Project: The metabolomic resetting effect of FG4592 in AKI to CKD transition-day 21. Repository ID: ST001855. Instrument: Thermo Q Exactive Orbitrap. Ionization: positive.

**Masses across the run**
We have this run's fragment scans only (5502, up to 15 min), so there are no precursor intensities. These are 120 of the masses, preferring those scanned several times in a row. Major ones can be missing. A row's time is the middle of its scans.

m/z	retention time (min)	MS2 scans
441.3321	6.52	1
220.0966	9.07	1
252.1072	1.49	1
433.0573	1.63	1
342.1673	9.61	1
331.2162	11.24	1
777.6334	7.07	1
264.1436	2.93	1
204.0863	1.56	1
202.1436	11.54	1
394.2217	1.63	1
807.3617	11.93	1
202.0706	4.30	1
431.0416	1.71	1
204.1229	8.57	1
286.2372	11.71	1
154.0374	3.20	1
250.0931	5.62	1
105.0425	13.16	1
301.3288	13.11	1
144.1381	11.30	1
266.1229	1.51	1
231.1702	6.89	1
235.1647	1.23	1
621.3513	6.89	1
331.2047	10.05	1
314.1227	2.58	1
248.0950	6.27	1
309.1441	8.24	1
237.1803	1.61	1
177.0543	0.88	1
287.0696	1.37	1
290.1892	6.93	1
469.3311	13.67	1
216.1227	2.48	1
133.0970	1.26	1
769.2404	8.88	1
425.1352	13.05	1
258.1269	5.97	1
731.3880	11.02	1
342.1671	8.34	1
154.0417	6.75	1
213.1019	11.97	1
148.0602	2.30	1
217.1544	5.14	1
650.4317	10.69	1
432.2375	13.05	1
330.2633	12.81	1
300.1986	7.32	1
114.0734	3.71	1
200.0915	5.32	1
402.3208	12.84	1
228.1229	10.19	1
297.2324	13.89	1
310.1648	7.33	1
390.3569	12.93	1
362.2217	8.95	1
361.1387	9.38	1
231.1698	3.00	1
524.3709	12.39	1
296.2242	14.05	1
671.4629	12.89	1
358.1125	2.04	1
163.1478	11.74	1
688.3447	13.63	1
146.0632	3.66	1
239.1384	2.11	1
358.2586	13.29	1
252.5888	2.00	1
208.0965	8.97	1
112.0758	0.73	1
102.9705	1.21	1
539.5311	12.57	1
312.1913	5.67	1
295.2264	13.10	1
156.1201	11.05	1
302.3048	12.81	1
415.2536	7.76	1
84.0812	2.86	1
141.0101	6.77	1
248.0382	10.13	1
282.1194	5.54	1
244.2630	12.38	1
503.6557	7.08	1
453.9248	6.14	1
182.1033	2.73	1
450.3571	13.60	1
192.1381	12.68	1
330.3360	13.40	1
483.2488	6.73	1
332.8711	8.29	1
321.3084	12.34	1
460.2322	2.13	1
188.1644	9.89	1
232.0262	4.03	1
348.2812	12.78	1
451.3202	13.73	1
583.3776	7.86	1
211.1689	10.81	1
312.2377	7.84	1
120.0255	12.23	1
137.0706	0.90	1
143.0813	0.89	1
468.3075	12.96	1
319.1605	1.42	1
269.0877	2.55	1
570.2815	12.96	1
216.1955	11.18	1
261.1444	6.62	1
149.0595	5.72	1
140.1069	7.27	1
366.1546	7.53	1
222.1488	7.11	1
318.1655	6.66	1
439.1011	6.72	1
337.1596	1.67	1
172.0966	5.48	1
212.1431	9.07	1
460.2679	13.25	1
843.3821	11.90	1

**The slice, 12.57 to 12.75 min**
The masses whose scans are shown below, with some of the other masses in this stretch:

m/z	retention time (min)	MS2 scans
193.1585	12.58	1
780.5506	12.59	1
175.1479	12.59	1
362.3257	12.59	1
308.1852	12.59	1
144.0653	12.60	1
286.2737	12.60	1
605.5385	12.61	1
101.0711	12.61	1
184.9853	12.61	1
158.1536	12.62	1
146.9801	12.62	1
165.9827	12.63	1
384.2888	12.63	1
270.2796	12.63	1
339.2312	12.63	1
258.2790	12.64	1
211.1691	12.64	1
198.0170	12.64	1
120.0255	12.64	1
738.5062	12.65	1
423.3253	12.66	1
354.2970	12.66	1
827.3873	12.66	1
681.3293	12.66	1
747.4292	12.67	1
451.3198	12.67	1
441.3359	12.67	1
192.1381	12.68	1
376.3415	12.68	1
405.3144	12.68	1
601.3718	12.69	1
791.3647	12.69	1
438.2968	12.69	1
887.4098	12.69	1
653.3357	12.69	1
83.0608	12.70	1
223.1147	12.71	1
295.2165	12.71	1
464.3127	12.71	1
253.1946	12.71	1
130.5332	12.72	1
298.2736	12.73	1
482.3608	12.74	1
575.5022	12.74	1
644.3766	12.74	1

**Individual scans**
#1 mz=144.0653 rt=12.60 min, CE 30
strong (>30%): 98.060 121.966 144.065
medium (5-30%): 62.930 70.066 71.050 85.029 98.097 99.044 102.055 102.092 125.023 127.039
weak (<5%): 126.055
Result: Composition C6H10NO3+; not identified further. Confidence 1.00.
Peaks: m/z 144.065 C6H10NO3+ (precursor); m/z 127.039 C6H7O3+ loss of NH3; m/z 126.055 C6H8NO2+ loss of H2O; m/z 102.055 C4H8NO2+ loss of C2H2O; m/z 99.044 C5H7O2+ loss of CH3NO; m/z 98.060 C5H8NO+ loss of CH2O2; m/z 85.029 C4H5O2+ loss of C2H5NO; m/z 71.050 C4H7O+ loss of C2H3NO2; m/z 70.066 C4H8N+ loss of C2H2O3

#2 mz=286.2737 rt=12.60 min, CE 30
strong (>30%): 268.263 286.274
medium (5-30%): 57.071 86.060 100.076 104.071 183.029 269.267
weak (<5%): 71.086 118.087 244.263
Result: Ion C17H36NO2+, likely [M+H]+ of C17H35NO2; structure open. Confidence 0.89.
Peaks: m/z 286.274 C17H36NO2+ (precursor); m/z 268.263 C17H34NO+ loss of H2O; m/z 244.263 C15H34NO+ loss of C2H2O; m/z 118.087 C5H12NO2+; m/z 104.071 C4H10NO2+; m/z 100.076 C5H10NO+; m/z 86.060 C4H8NO+; m/z 71.086 C5H11+; m/z 57.071 C4H9+

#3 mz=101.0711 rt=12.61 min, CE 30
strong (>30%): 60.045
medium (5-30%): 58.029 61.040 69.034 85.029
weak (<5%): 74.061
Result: Composition C4H9N2O+; not identified further. Confidence 0.99.
Peaks: m/z 74.061 C3H8NO+ loss of HCN; m/z 60.045 C2H6NO+ loss of C2H3N; m/z 58.029 C2H4NO+ loss of C2H5N

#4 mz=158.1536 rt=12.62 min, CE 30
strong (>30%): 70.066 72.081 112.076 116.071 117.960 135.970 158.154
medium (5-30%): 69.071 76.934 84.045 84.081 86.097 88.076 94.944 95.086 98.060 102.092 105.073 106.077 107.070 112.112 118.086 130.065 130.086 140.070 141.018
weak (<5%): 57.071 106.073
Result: Ion C9H20NO+, likely [M+H]+ of C9H19NO; structure open.

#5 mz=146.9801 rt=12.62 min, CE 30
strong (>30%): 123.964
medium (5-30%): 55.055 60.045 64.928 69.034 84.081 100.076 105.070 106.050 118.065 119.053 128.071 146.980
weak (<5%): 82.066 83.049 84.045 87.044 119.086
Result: Formula: undetermined. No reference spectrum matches.

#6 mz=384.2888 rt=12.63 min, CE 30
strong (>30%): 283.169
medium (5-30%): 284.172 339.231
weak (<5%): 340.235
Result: Composition C25H38NO2+; not identified further. Confidence 0.97. Class: Benzene and substituted derivatives.
Peaks: m/z 339.231 C23H31O2+ loss of C2H7N; m/z 283.169 C19H23O2+

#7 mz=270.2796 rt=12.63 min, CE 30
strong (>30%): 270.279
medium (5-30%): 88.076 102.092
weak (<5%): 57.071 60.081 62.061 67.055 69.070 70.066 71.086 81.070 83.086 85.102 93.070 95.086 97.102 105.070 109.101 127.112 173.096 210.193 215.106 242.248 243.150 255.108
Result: Best ion formula, uncertain: C17H36NO+. Possibly formed in the source. Confidence 0.75.
Peaks: m/z 270.279 C17H36NO+ (precursor); m/z 242.248 C15H32NO+ loss of C2H4; m/z 127.112 C8H15O+; m/z 109.101 C8H13+; m/z 102.092 C5H12NO+; m/z 97.102 C7H13+; m/z 95.086 C7H11+; m/z 93.070 C7H9+; m/z 88.076 C4H10NO+; m/z 85.102 C6H13+; m/z 83.086 C6H11+; m/z 81.070 C6H9+; m/z 71.086 C5H11+; m/z 70.066 C4H8N+; m/z 69.070 C5H9+; m/z 67.055 C5H7+; m/z 62.061 C2H8NO+; m/z 60.081 C3H10N+; m/z 57.071 C4H9+

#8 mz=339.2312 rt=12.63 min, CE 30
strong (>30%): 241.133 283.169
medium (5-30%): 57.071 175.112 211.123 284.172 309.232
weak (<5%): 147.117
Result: Best ion formula, uncertain: C23H31O2+. This scan alone may not settle the call. Confidence 0.90.
Peaks: m/z 283.169 C19H23O2+ loss of C4H8; m/z 175.112 C12H15O+; m/z 147.117 C11H15+; m/z 57.071 C4H9+

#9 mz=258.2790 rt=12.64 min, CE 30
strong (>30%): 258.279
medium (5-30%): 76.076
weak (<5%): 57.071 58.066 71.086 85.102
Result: Composition C16H36NO+; not identified further. Confidence 1.00.
Peaks: m/z 258.279 C16H36NO+ (precursor); m/z 85.102 C6H13+; m/z 76.076 C3H10NO+; m/z 71.086 C5H11+; m/z 58.066 C3H8N+; m/z 57.071 C4H9+

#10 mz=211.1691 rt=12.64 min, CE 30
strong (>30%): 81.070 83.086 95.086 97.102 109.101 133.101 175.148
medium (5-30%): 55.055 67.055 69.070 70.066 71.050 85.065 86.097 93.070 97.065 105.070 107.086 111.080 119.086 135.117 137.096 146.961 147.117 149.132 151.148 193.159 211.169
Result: Neutral losses: H2O to 193.159, 2 H2O to 175.148, C2H4O2 to 151.148. Small ions: 151.148 C11H19+, 149.132 C11H17+, 137.096 C9H13O+, 135.117 C10H15+, 111.080 C7H11O+, 109.101 C8H13+, 107.086 C8H11+, 97.102 C7H13+, 97.065 C6H9O+, 95.086 C7H11+, 93.070 C7H9+, 85.065 C5H9O+, 83.086 C6H11+, 81.070 C6H9+, 71.050 C4H7O+, 69.070 C5H9+, 67.055 C5H7+, 55.055 C4H7+. Formula: undetermined. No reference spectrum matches.

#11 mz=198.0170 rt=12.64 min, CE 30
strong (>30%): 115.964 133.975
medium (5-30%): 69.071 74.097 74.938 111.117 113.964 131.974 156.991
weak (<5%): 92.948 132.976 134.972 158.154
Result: Formula: undetermined. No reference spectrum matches.

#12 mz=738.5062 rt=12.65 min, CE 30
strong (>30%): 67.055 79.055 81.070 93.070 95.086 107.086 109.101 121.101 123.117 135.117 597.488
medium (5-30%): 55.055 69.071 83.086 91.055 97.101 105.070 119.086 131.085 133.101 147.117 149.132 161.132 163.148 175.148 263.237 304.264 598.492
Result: Composition C41H73NO8P+; not identified further. Confidence 1.00. Class: Glycerophospholipids.
Peaks: m/z 304.264 C20H34NO+; m/z 263.237 C18H31O+; m/z 175.148 C13H19+; m/z 163.148 C12H19+; m/z 161.132 C12H17+; m/z 149.132 C11H17+; m/z 147.117 C11H15+; m/z 135.117 C10H15+; m/z 133.101 C10H13+; m/z 131.085 C10H11+; m/z 123.117 C9H15+; m/z 121.101 C9H13+; m/z 119.086 C9H11+; m/z 109.101 C8H13+; m/z 107.086 C8H11+; m/z 105.070 C8H9+; m/z 97.101 C7H13+; m/z 95.086 C7H11+; m/z 93.070 C7H9+; m/z 91.055 C7H7+; m/z 83.086 C6H11+; m/z 81.070 C6H9+; m/z 79.055 C6H7+; m/z 69.071 C5H9+; m/z 67.055 C5H7+; m/z 55.055 C4H7+

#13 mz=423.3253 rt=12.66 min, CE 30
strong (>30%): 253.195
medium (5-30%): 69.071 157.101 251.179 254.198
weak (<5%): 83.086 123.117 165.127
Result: Composition C29H43O2+; not identified further. Confidence 0.95.
Peaks: m/z 253.195 C19H25+; m/z 251.179 C19H23+; m/z 165.127 C11H17O+; m/z 157.101 C12H13+; m/z 123.117 C9H15+; m/z 83.086 C6H11+; m/z 69.071 C5H9+

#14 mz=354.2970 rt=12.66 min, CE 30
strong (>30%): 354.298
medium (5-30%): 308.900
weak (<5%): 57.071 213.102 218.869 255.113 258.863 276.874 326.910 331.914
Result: Composition C19H41NNaO3+; not identified further. This ion alone may not settle the call.

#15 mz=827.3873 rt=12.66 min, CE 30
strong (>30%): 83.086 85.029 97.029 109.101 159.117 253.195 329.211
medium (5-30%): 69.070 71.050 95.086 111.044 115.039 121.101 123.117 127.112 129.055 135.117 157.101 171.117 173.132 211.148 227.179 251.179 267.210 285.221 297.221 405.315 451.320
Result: Small ions: 173.132 C13H17+, 171.117 C13H15+, 159.117 C12H15+, 157.101 C12H13+, 135.117 C10H15+, 129.055 C6H9O3+, 127.112 C8H15O+, 123.117 C9H15+, 121.101 C9H13+, 115.039 C5H7O3+, 111.044 C6H7O2+, 109.101 C8H13+, 97.029 C5H5O2+, 95.086 C7H11+, 85.029 C4H5O2+, 83.086 C6H11+, 71.050 C4H7O+, 69.070 C5H9+. Formula: undetermined. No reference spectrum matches.

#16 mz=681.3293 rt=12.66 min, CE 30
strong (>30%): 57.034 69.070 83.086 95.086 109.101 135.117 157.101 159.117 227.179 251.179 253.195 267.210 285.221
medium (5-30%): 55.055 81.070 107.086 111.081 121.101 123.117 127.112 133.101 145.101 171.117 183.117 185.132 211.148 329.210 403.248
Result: Small ions: 171.117 C13H15+, 159.117 C12H15+, 157.101 C12H13+, 145.101 C11H13+, 135.117 C10H15+, 133.101 C10H13+, 127.112 C8H15O+, 123.117 C9H15+, 121.101 C9H13+, 111.081 C7H11O+, 109.101 C8H13+, 107.086 C8H11+, 95.086 C7H11+, 83.086 C6H11+, 81.070 C6H9+, 69.070 C5H9+, 55.055 C4H7+. Tentative formulas, best first: C31H53O16+, score 0.39; C35H53O11S+, score 0.23. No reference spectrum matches.

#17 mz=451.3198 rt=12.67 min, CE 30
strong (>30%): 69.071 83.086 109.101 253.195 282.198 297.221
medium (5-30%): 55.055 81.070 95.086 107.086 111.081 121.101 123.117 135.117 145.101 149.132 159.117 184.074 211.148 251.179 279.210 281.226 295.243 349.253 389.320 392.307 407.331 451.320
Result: Composition C30H43O3+; not identified further. Confidence 0.97.
Peaks: m/z 451.320 C30H43O3+ (precursor); m/z 407.331 C29H43O+ loss of CO2; m/z 392.307 C28H40O+•; m/z 389.320 C29H41+ loss of CH2O3; m/z 349.253 C25H33O+; m/z 297.221 C21H29O+; m/z 295.243 C22H31+; m/z 282.198 C20H26O+•; m/z 281.226 C21H29+; m/z 279.210 C21H27+; m/z 253.195 C19H25+; m/z 251.179 C19H23+; m/z 211.148 C16H19+; m/z 159.117 C12H15+; m/z 149.132 C11H17+; m/z 145.101 C11H13+; m/z 135.117 C10H15+; m/z 123.117 C9H15+; m/z 121.101 C9H13+; m/z 111.081 C7H11O+; m/z 109.101 C8H13+; m/z 107.086 C8H11+; m/z 95.086 C7H11+; m/z 83.086 C6H11+; m/z 81.070 C6H9+; m/z 69.071 C5H9+; m/z 55.055 C4H7+

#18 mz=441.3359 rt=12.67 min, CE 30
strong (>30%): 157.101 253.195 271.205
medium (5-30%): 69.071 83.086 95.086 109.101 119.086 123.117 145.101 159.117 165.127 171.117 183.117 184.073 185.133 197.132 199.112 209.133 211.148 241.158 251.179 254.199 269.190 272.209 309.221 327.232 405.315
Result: Composition C29H45O3+; not identified further. Confidence 0.96. Class: Steroids and steroid derivatives.
Peaks: m/z 405.315 C29H41O+ loss of 2 H2O; m/z 327.232 C22H31O2+; m/z 309.221 C22H29O+; m/z 271.205 C19H27O+; m/z 269.190 C19H25O+; m/z 253.195 C19H25+; m/z 251.179 C19H23+; m/z 241.158 C17H21O+; m/z 211.148 C16H19+; m/z 209.133 C16H17+; m/z 199.112 C14H15O+; m/z 197.132 C15H17+; m/z 185.133 C14H17+; m/z 183.117 C14H15+; m/z 171.117 C13H15+; m/z 165.127 C11H17O+; m/z 159.117 C12H15+; m/z 157.101 C12H13+; m/z 145.101 C11H13+; m/z 123.117 C9H15+; m/z 119.086 C9H11+; m/z 109.101 C8H13+; m/z 95.086 C7H11+; m/z 83.086 C6H11+; m/z 69.071 C5H9+

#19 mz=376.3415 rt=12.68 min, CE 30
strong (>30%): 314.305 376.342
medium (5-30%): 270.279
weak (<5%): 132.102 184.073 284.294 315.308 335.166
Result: Composition C21H46NO4+; not identified further. Confidence 0.99.
Peaks: m/z 376.342 C21H46NO4+ (precursor); m/z 314.305 C19H40NO2+ loss of C2H6O2; m/z 284.294 C18H38NO+ loss of C3H8O3; m/z 270.279 C17H36NO+; m/z 132.102 C6H14NO2+

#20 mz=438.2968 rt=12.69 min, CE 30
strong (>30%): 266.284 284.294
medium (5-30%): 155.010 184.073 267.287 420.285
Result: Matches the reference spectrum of LPE O-16:1: C21H44NO6P, ion [M+H]+. Class: ether lysophosphatidylethanolamine.
Peaks: m/z 284.294 C18H38NO+; m/z 266.284 C18H36N+; m/z 155.010 C3H8O5P+

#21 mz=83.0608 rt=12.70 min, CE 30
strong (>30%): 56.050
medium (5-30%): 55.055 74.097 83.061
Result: Ion C4H7N2+, likely [M+H]+ of C4H6N2; structure open. Confidence 0.97.
Ranked candidates for C4H6N2 [M+H]+: Fomepizole, Cc1cn[nH]c1 (29%); 4-methylimidazole, Cc1cnc[nH]1 (7%); not listed (64%)
Peaks: m/z 83.061 C4H7N2+ (precursor); m/z 56.050 C3H6N+ loss of HCN

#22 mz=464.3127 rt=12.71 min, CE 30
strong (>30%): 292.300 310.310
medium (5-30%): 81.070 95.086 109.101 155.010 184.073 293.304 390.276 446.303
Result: Ion C23H47NO6P+, likely [M+H]+ of C23H46NO6P; structure open. Confidence 0.95. Class: Glycerophospholipids.
Ranked candidates for C23H46NO6P [M+H]+: CCCCCC=CCC=CCCCCCCCCNCCOP(=O)(O)OCC(O)CO (in silico) (13%); not listed (87%)
Peaks: m/z 446.303 C23H45NO5P+ loss of H2O; m/z 390.276 C20H41NO4P+ loss of C3H6O2; m/z 310.310 C20H40NO+; m/z 292.300 C20H38N+; m/z 184.073 C5H15NO4P+; m/z 155.010 C3H8O5P+; m/z 109.101 C8H13+; m/z 95.086 C7H11+; m/z 81.070 C6H9+

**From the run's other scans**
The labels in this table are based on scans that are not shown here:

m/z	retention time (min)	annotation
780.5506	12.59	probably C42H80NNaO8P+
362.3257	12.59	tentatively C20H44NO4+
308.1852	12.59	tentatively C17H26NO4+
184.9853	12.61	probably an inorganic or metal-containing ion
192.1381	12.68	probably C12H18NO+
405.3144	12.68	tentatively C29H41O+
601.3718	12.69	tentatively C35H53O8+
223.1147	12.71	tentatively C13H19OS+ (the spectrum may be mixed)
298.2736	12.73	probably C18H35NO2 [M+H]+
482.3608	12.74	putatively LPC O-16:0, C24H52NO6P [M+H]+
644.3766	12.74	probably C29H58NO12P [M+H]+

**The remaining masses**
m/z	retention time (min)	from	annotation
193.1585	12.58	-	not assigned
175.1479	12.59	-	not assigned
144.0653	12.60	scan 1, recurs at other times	C6H10NO3+ (perhaps background, or a peak's tail)
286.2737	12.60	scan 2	probably C17H35NO2 [M+H]+
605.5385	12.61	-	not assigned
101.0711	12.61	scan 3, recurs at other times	C4H9N2O+ (perhaps background, or a peak's tail)
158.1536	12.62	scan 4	probably C9H19NO [M+H]+
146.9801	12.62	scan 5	not assigned
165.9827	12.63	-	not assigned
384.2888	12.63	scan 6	C25H38NO2+
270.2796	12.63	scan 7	tentatively C17H36NO+
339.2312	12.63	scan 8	tentatively C23H31O2+
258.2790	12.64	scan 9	C16H36NO+, in a PEG-type series, so probably a contaminant
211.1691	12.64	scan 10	not assigned
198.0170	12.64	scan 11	not assigned
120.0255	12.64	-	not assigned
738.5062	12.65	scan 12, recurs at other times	C41H73NO8P+ (perhaps background, or a peak's tail)
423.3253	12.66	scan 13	C29H43O2+
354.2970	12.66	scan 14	probably C19H41NNaO3+
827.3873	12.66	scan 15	not assigned
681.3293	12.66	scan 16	not assigned
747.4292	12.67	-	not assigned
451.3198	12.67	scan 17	C30H43O3+
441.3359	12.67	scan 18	C29H45O3+
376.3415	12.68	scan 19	C21H46NO4+
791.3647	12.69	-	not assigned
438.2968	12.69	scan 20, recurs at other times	putatively LPE O-16:1, C21H44NO6P [M+H]+ (perhaps background, or a peak's tail)
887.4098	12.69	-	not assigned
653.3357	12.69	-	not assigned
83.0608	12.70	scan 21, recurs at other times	probably C4H6N2 [M+H]+ (perhaps background, or a peak's tail)
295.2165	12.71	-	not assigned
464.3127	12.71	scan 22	probably C23H46NO6P [M+H]+
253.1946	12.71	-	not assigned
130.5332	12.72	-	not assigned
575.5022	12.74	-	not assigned